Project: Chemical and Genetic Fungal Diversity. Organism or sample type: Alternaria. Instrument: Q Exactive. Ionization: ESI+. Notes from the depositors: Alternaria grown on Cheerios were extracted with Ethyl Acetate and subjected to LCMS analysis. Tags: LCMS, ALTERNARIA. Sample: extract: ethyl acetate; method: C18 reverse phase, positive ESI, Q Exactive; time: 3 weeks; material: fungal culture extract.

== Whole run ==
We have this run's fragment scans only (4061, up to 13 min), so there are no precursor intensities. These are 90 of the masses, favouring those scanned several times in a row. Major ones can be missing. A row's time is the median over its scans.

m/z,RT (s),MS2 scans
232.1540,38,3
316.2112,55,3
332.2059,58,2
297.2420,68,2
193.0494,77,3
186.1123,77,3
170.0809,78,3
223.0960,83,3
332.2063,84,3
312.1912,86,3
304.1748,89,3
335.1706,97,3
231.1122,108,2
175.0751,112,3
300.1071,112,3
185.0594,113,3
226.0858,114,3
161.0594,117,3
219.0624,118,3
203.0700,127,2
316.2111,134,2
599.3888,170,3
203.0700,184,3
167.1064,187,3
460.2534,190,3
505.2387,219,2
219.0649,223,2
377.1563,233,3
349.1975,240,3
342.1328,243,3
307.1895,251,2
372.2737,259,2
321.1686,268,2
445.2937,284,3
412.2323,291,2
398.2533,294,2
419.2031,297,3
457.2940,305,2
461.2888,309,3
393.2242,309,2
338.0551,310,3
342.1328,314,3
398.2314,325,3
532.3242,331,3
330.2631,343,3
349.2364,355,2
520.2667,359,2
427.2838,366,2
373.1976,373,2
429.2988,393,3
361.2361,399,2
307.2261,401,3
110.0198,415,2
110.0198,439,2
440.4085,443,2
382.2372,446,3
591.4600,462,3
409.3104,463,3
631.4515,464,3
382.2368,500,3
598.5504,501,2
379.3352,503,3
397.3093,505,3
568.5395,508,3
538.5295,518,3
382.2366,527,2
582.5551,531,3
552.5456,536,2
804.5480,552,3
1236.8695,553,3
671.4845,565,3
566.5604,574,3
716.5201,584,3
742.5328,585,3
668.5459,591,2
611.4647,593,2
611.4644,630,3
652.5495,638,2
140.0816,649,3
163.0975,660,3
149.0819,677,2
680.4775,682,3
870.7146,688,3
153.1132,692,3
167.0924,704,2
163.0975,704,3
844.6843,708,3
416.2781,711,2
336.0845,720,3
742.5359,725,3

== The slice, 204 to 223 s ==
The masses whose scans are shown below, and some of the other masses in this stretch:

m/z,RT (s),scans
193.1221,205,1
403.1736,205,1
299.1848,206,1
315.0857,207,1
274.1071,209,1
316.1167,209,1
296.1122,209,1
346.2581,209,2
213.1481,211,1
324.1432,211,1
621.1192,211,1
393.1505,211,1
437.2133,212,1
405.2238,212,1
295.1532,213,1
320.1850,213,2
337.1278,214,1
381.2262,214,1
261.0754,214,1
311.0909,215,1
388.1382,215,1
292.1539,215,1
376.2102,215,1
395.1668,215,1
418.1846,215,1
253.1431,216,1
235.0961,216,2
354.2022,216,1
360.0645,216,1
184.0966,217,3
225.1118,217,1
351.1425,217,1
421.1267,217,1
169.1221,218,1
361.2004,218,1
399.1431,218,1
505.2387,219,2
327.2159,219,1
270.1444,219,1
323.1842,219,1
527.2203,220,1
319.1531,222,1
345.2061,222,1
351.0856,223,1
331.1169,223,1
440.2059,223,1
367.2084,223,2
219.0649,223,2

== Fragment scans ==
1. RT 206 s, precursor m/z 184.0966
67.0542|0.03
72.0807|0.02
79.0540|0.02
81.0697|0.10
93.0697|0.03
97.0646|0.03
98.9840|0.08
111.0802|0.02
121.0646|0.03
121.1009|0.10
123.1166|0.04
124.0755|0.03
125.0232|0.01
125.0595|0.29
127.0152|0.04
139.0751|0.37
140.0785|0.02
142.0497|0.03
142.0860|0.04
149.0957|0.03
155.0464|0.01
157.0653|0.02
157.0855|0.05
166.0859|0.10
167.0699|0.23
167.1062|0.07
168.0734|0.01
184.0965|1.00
Ion formula C9H14NO3+; adduct and structure open.
Annotated peaks:
- m/z 67.0542 C5H7+
- m/z 72.0807 C4H10N+
- m/z 79.0540 C6H7+
- m/z 81.0697 C6H9+
- m/z 93.0697 C7H9+ (C2H5NO3 lost)
- m/z 97.0646 C6H9O+ (C3H5NO2 lost)
- m/z 111.0802 C7H11O+ (C2H3NO2 lost)
- m/z 121.0646 C8H9O+ (CH5NO2 lost)
- m/z 124.0755 C7H10NO+ (C2H4O2 lost)
- m/z 125.0595 C7H9O2+ (C2H5NO lost)
- m/z 139.0751 C8H11O2+ (CH3NO lost)
- m/z 142.0497 C6H8NO3+ (C3H6 lost)
- m/z 142.0860 C7H12NO2+ (C2H2O lost)
- m/z 157.0855 C8H13O3+ (HCN lost)
- m/z 166.0859 C9H12NO2+ (H2O lost)
- m/z 167.0699 C9H11O3+ (NH3 lost)
- m/z 184.0965 C9H14NO3+ (precursor)

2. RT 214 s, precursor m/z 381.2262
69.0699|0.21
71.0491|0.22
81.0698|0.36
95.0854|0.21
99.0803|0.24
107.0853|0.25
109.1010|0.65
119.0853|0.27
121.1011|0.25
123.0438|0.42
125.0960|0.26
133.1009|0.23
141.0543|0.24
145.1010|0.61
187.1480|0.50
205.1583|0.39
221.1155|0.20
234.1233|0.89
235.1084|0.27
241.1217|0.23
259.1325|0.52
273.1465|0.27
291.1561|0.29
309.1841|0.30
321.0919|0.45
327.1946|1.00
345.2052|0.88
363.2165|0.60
Likely formula C21H32O6 ([M+H]+, ion C21H33O6+).
Annotated peaks:
- m/z 69.0699 C5H9+
- m/z 71.0491 C4H7O+
- m/z 81.0698 C6H9+
- m/z 95.0854 C7H11+
- m/z 99.0803 C6H11O+
- m/z 107.0853 C8H11+
- m/z 109.1010 C8H13+
- m/z 119.0853 C9H11+
- m/z 123.0438 C7H7O2+
- m/z 125.0960 C8H13O+
- m/z 133.1009 C10H13+
- m/z 141.0543 C7H9O3+
- m/z 145.1010 C11H13+
- m/z 187.1480 C14H19+
- m/z 205.1583 C14H21O+
- m/z 309.1841 C21H25O2+
- m/z 327.1946 C21H27O3+ (3 H2O lost)
- m/z 345.2052 C21H29O4+ (2 H2O lost)
- m/z 363.2165 C21H31O5+ (H2O lost)

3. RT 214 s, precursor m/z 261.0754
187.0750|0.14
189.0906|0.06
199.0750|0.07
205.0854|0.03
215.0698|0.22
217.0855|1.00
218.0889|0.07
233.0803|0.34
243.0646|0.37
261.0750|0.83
Ion formula C14H13O5+; adduct and structure open.
Annotated peaks:
- m/z 187.0750 C12H11O2+ (C2H2O3 lost)
- m/z 189.0906 C12H13O2+ (C2O3 lost)
- m/z 199.0750 C13H11O2+ (CH2O3 lost)
- m/z 215.0698 C13H11O3+ (CH2O2 lost)
- m/z 217.0855 C13H13O3+ (CO2 lost)
- m/z 233.0803 C13H13O4+ (CO lost)
- m/z 243.0646 C14H11O4+ (H2O lost)
- m/z 261.0750 C14H13O5+ (precursor)

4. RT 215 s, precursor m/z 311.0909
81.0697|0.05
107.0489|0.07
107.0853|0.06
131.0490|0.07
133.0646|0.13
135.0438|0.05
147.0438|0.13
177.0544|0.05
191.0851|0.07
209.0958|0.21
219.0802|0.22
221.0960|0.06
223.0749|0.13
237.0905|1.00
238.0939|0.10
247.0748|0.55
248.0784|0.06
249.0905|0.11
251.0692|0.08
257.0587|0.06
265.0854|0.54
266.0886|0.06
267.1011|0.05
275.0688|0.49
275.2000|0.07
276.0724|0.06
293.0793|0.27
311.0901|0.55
Ion formula C18H15O5+; adduct and structure open.
Annotated peaks:
- m/z 81.0697 C6H9+
- m/z 107.0489 C7H7O+
- m/z 131.0490 C9H7O+
- m/z 133.0646 C9H9O+
- m/z 135.0438 C8H7O2+
- m/z 147.0438 C9H7O2+
- m/z 177.0544 C10H9O3+
- m/z 191.0851 C15H11+
- m/z 209.0958 C15H13O+
- m/z 219.0802 C16H11O+ (C2H4O4 lost)
- m/z 221.0960 C16H13O+ (C2H2O4 lost)
- m/z 223.0749 C15H11O2+ (C3H4O3 lost)
- m/z 237.0905 C16H13O2+ (C2H2O3 lost)
- m/z 247.0748 C17H11O2+ (CH2O2 + H2O lost)
- m/z 249.0905 C17H13O2+ (CH2O3 lost)
- m/z 251.0692 C16H11O3+ (C2H4O2 lost)
- m/z 265.0854 C17H13O3+ (CH2O2 lost)
- m/z 267.1011 C17H15O3+ (CO2 lost)
- m/z 275.0688 C18H11O3+ (2 H2O lost)
- m/z 293.0793 C18H13O4+ (H2O lost)
- m/z 311.0901 C18H15O5+ (precursor)

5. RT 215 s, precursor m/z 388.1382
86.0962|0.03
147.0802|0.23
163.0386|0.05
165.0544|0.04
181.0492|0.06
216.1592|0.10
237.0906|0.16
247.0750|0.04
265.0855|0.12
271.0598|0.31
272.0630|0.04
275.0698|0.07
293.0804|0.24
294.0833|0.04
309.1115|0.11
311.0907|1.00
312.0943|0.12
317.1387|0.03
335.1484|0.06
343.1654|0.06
Ion formula probably C20H22NO7+.
Annotated peaks:
- m/z 147.0802 C10H11O+
- m/z 163.0386 C9H7O3+
- m/z 165.0544 C9H9O3+
- m/z 181.0492 C9H9O4+
- m/z 237.0906 C16H13O2+
- m/z 247.0750 C17H11O2+
- m/z 265.0855 C17H13O3+
- m/z 271.0598 C15H11O5+
- m/z 275.0698 C18H11O3+
- m/z 293.0804 C18H13O4+
- m/z 309.1115 C19H17O4+ (CH5NO3 lost)
- m/z 311.0907 C18H15O5+ (C2H7NO2 lost)

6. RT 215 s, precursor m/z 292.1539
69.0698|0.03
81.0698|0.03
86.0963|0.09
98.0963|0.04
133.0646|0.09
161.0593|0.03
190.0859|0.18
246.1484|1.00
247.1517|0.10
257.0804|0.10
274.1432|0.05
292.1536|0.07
Likely formula C16H21NO4 ([M+H]+, ion C16H22NO4+). Likely class: Carboxylic acids and derivatives.
Annotated peaks:
- m/z 86.0963 C5H12N+
- m/z 133.0646 C9H9O+
- m/z 190.0859 C11H12NO2+
- m/z 246.1484 C15H20NO2+ (CH2O2 lost)
- m/z 274.1432 C16H20NO3+ (H2O lost)
- m/z 292.1536 C16H22NO4+ (precursor)

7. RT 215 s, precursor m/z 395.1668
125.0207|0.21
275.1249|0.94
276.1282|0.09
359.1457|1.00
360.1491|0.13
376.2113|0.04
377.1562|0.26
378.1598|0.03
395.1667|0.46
Likely formula C18H28O8 ([M+Na]+, ion C18H28NaO8+).
Annotated peaks:
- m/z 125.0207 C4H6NaO3+
- m/z 275.1249 C14H20NaO4+
- m/z 377.1562 C18H26NaO7+ (H2O lost)
- m/z 395.1667 C18H28NaO8+ (precursor)

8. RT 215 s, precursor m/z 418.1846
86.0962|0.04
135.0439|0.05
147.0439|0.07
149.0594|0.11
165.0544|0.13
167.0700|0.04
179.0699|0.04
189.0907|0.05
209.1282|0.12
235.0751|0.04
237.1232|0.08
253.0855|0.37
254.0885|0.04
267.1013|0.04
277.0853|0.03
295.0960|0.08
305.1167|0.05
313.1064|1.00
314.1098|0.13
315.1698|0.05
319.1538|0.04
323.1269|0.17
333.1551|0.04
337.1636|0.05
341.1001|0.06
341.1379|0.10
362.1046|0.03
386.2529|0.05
Likely formula C22H24O7 ([M+NH4]+, ion C22H28NO7+).
Annotated peaks:
- m/z 135.0439 C8H7O2+
- m/z 147.0439 C9H7O2+
- m/z 149.0594 C9H9O2+
- m/z 165.0544 C9H9O3+
- m/z 189.0907 C12H13O2+
- m/z 253.0855 C16H13O3+
- m/z 267.1013 C17H15O3+
- m/z 305.1167 C20H17O3+
- m/z 313.1064 C18H17O5+
- m/z 323.1269 C20H19O4+
- m/z 337.1636 C18H25O6+ (C4H3NO lost)
- m/z 341.1379 C20H21O5+ (C2H7NO2 lost)

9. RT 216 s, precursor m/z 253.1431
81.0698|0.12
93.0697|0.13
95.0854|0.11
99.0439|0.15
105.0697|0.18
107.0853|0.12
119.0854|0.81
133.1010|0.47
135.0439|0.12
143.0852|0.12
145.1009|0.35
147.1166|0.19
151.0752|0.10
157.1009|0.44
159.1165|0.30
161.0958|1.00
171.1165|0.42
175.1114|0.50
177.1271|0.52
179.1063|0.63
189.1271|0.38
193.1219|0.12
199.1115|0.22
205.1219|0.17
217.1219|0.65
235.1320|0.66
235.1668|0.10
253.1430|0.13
Ion formula C14H21O4+; adduct and structure open.
Annotated peaks:
- m/z 81.0698 C6H9+
- m/z 93.0697 C7H9+
- m/z 95.0854 C7H11+
- m/z 99.0439 C5H7O2+
- m/z 105.0697 C8H9+
- m/z 107.0853 C8H11+
- m/z 119.0854 C9H11+
- m/z 133.1010 C10H13+
- m/z 135.0439 C8H7O2+
- m/z 143.0852 C11H11+
- m/z 145.1009 C11H13+
- m/z 147.1166 C11H15+
- m/z 151.0752 C9H11O2+
- m/z 157.1009 C12H13+
- m/z 159.1165 C12H15+ (C2H6O4 lost)
- m/z 161.0958 C11H13O+ (C3H8O3 lost)
- m/z 171.1165 C13H15+
- m/z 175.1114 C12H15O+ (C2H6O3 lost)
- m/z 177.1271 C12H17O+ (C2H4O3 lost)
- m/z 179.1063 C11H15O2+ (C3H6O2 lost)
- m/z 189.1271 C13H17O+ (CH2O2 + H2O lost)
- m/z 193.1219 C12H17O2+ (C2H4O2 lost)
- m/z 199.1115 C14H15O+ (3 H2O lost)
- m/z 205.1219 C13H17O2+ (CH4O2 lost)
- m/z 217.1219 C14H17O2+ (2 H2O lost)
- m/z 235.1320 C14H19O3+ (H2O lost)
- m/z 253.1430 C14H21O4+ (precursor)

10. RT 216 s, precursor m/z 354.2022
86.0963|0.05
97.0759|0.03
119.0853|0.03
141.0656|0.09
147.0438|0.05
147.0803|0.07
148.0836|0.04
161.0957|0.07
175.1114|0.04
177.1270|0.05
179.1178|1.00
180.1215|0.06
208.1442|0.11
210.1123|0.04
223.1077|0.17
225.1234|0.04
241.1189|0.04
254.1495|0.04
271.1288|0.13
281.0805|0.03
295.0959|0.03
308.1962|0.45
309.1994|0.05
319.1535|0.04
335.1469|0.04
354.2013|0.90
Losses from the precursor: CH2O2 to 308.1962, C6H10O4 to 208.1442. Tentative formulas, best first: C17H28N3O5+, score 0.52. If right, neutral C17H27N3O5, [M+H]+. Under C17H28N3O5+: fragment formulas: 308.1962 C16H26N3O3+, 271.1288 C12H19N2O5+, 223.1077 C11H15N2O3+, 210.1123 C11H16NO3+, 208.1442 C11H18N3O+, 179.1178 C10H15N2O+, 177.1270 C12H17O+, 161.0957 C11H13O+, 147.0803 C10H11O+, 147.0438 C9H7O2+, 141.0656 C6H9N2O2+, 86.0963 C5H12N+. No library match.

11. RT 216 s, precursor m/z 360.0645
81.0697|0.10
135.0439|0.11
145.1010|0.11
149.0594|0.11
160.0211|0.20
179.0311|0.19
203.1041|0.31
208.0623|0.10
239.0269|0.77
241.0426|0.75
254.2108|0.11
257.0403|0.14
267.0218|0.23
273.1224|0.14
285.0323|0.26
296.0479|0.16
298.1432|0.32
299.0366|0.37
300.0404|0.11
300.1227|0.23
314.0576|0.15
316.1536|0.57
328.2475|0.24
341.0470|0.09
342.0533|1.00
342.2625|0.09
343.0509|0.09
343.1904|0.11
Likely formula C16H13N3O5S ([M+H]+, ion C16H14N3O5S+).
Annotated peaks:
- m/z 81.0697 C6H9+
- m/z 135.0439 C8H7O2+
- m/z 149.0594 C9H9O2+
- m/z 160.0211 C9H6NS+
- m/z 239.0269 C13H7N2OS+
- m/z 241.0426 C13H9N2OS+
- m/z 285.0323 C14H9N2O3S+ (C2H5NO2 lost)
- m/z 296.0479 C15H10N3O2S+ (CH2O2 + H2O lost)
- m/z 342.0533 C16H12N3O4S+ (H2O lost)
Structure candidates for C16H13N3O5S [M+H]+, most likely first:
- Indolokine A8, O=C(O)CNC(=O)C1=NC(C(=O)O)=C(c2c[nH]c3ccccc23)SC1 (38%)
- other (62%)

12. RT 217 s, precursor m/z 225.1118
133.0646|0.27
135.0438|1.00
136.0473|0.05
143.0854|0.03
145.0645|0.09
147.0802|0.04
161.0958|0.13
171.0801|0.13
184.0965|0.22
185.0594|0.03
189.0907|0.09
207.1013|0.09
Likely formula C12H16O4 ([M+H]+, ion C12H17O4+).
Annotated peaks:
- m/z 133.0646 C9H9O+ (C3H8O3 lost)
- m/z 135.0438 C8H7O2+ (C4H10O2 lost)
- m/z 145.0645 C10H9O+
- m/z 147.0802 C10H11O+ (C2H6O3 lost)
- m/z 161.0958 C11H13O+ (CH2O2 + H2O lost)
- m/z 171.0801 C12H11O+ (3 H2O lost)
- m/z 189.0907 C12H13O2+ (2 H2O lost)
- m/z 207.1013 C12H15O3+ (H2O lost)
Structure candidates for C12H16O4 [M+H]+, most likely first:
- 1-(1,3-Dihydro-4-hydroxy-1-isobenzofuran, CC(O)C(O)CC1OCc2c(O)cccc21 (31%)
- Vaccinol L, CC(O)C(O)CCc1cccc(O)c1C=O (12%)
- Xylarinol B, CC(O)C1CC(O)c2cccc(O)c2CO1 (6%)
- other (51%)

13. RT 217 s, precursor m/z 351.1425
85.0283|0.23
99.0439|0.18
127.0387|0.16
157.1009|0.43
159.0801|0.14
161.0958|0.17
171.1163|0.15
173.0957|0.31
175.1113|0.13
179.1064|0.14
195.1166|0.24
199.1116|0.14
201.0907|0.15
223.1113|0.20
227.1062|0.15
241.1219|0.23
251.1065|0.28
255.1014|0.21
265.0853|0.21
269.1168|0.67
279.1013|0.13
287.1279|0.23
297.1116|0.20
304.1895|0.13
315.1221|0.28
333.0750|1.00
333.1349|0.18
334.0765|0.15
Likely formula C18H22O7 ([M+H]+, ion C18H23O7+).
Annotated peaks:
- m/z 85.0283 C4H5O2+
- m/z 99.0439 C5H7O2+
- m/z 127.0387 C6H7O3+
- m/z 157.1009 C12H13+
- m/z 159.0801 C11H11O+
- m/z 161.0958 C11H13O+
- m/z 171.1163 C13H15+
- m/z 173.0957 C12H13O+
- m/z 175.1113 C12H15O+
- m/z 179.1064 C11H15O2+
- m/z 195.1166 C15H15+
- m/z 199.1116 C14H15O+
- m/z 201.0907 C13H13O2+
- m/z 223.1113 C16H15O+
- m/z 227.1062 C15H15O2+
- m/z 241.1219 C16H17O2+
- m/z 251.1065 C17H15O2+
- m/z 255.1014 C16H15O3+
- m/z 265.0853 C17H13O3+
- m/z 269.1168 C17H17O3+
- m/z 279.1013 C18H15O3+
- m/z 287.1279 C17H19O4+ (CH2O2 + H2O lost)
- m/z 297.1116 C18H17O4+ (3 H2O lost)
- m/z 315.1221 C18H19O5+ (2 H2O lost)

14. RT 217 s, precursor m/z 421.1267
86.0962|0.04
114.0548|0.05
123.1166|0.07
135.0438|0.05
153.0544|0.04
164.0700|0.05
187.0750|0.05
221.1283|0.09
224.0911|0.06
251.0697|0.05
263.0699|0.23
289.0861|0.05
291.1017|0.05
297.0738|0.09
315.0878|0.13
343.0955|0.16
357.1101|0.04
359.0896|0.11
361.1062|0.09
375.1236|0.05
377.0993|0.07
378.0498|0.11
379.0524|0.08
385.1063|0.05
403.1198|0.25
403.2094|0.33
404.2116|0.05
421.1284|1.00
Losses from the precursor: 2 H2O to 385.1063, C2H4O2 to 361.1062, CH2O2 + H2O to 357.1101. Small ions: 153.0544 C8H9O3+, 123.1166 C9H15+, 114.0548 C5H8NO2+, 86.0962 C5H12N+. No formula scored well. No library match.

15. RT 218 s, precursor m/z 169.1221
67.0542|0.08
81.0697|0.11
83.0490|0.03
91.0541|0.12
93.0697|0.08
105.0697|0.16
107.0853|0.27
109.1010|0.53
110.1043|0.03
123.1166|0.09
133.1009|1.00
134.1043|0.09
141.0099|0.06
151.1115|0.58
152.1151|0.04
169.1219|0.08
Ion formula C10H17O2+; adduct and structure open. Likely class: Lactones.
Annotated peaks:
- m/z 67.0542 C5H7+
- m/z 81.0697 C6H9+ (C4H8O2 lost)
- m/z 91.0541 C7H7+
- m/z 93.0697 C7H9+ (C3H8O2 lost)
- m/z 105.0697 C8H9+
- m/z 107.0853 C8H11+ (C2H6O2 lost)
- m/z 109.1010 C8H13+ (C2H4O2 lost)
- m/z 123.1166 C9H15+ (CH2O2 lost)
- m/z 133.1009 C10H13+ (2 H2O lost)
- m/z 151.1115 C10H15O+ (H2O lost)
- m/z 169.1219 C10H17O2+ (precursor)

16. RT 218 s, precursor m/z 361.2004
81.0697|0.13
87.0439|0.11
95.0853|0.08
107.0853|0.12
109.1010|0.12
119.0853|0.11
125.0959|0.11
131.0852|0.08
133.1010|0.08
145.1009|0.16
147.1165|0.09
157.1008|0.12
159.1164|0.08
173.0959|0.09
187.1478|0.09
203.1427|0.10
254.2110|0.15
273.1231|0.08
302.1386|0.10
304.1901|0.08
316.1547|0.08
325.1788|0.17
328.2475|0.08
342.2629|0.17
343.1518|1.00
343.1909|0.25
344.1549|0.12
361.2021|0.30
Likely formula C21H28O5 ([M+H]+, ion C21H29O5+).

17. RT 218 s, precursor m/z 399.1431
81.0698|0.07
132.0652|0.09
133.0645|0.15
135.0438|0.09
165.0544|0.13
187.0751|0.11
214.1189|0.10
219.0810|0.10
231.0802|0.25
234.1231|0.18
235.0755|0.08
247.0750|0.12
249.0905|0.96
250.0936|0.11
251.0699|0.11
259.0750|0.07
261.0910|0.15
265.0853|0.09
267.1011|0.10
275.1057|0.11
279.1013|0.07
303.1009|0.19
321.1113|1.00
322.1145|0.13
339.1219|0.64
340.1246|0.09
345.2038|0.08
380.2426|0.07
Likely formula C22H22O7 ([M+H]+, ion C22H23O7+).
Annotated peaks:
- m/z 81.0698 C6H9+
- m/z 133.0645 C9H9O+
- m/z 135.0438 C8H7O2+
- m/z 165.0544 C9H9O3+
- m/z 187.0751 C12H11O2+
- m/z 219.0810 C16H11O+
- m/z 231.0802 C17H11O+
- m/z 235.0755 C16H11O2+
- m/z 247.0750 C17H11O2+
- m/z 249.0905 C17H13O2+
- m/z 251.0699 C16H11O3+
- m/z 261.0910 C18H13O2+
- m/z 265.0853 C17H13O3+
- m/z 267.1011 C17H15O3+
- m/z 275.1057 C19H15O2+
- m/z 279.1013 C18H15O3+
- m/z 303.1009 C20H15O3+
- m/z 321.1113 C20H17O4+ (C2H6O3 lost)
- m/z 339.1219 C20H19O5+ (C2H4O2 lost)

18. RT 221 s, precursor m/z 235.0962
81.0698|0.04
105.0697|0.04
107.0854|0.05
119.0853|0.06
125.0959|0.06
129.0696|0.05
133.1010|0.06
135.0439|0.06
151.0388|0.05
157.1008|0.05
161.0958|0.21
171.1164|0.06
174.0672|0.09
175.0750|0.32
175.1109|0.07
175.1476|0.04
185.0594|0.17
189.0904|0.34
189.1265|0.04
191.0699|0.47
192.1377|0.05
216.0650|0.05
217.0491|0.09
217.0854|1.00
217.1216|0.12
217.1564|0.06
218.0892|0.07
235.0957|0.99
Likely formula C13H14O4 ([M+H]+, ion C13H15O4+).
Annotated peaks:
- m/z 105.0697 C8H9+
- m/z 107.0854 C8H11+
- m/z 119.0853 C9H11+
- m/z 129.0696 C10H9+
- m/z 133.1010 C10H13+
- m/z 135.0439 C8H7O2+
- m/z 151.0388 C8H7O3+ (C5H8O lost)
- m/z 157.1008 C12H13+ (CH2O4 lost)
- m/z 161.0958 C11H13O+ (C2H2O3 lost)
- m/z 175.0750 C11H11O2+ (C2H4O2 lost)
- m/z 185.0594 C12H9O2+
- m/z 189.0904 C12H13O2+ (CH2O2 lost)
- m/z 191.0699 C11H11O3+ (C2H4O lost)
- m/z 217.0854 C13H13O3+ (H2O lost)
- m/z 235.0957 C13H15O4+ (precursor)

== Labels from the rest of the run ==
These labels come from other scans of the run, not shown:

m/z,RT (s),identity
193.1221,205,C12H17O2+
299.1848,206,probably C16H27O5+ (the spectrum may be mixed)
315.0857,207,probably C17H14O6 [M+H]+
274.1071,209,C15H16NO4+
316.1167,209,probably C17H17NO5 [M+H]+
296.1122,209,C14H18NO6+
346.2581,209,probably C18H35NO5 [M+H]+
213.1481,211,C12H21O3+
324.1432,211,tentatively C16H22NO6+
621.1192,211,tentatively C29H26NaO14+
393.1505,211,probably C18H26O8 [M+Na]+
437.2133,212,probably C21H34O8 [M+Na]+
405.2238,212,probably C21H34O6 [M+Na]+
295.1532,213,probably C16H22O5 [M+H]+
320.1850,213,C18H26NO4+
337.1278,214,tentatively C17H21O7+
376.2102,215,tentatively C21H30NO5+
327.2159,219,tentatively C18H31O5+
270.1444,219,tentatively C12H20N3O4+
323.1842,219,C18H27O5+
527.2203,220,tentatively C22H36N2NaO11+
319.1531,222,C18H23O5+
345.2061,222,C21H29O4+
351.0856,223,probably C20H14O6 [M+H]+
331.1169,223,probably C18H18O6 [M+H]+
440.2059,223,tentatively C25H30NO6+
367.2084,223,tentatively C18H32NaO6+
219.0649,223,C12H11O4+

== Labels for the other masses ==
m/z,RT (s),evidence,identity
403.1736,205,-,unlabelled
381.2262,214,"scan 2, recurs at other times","probably C21H32O6 [M+H]+ (perhaps background, or a peak's tail)"
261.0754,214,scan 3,C14H13O5+
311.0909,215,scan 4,C18H15O5+
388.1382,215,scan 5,tentatively C20H22NO7+
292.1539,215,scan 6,probably C16H21NO4 [M+H]+
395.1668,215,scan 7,probably C18H28O8 [M+Na]+
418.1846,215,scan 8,probably C22H24O7 [M+NH4]+
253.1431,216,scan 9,C14H21O4+
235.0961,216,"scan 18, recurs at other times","probably C13H14O4 [M+H]+ (perhaps background, or a peak's tail)"
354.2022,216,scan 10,unlabelled
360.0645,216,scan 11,probably C16H13N3O5S [M+H]+
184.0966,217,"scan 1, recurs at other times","C9H14NO3+ (perhaps background, or a peak's tail)"
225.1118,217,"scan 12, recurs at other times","probably C12H16O4 [M+H]+ (perhaps background, or a peak's tail)"
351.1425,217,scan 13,probably C18H22O7 [M+H]+
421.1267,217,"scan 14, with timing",probably [M+Na]+ of the molecule that gives 399.1431 (C22H22O7)
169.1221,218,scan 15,C10H17O2+
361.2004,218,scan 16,probably C21H28O5 [M+H]+
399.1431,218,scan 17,probably C22H22O7 [M+H]+
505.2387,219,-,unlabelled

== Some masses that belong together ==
- At 218 s, 2 masses probably come from one molecule, C22H22O7: 399.1431 [M+H]+ and 421.1267 [M+Na]+.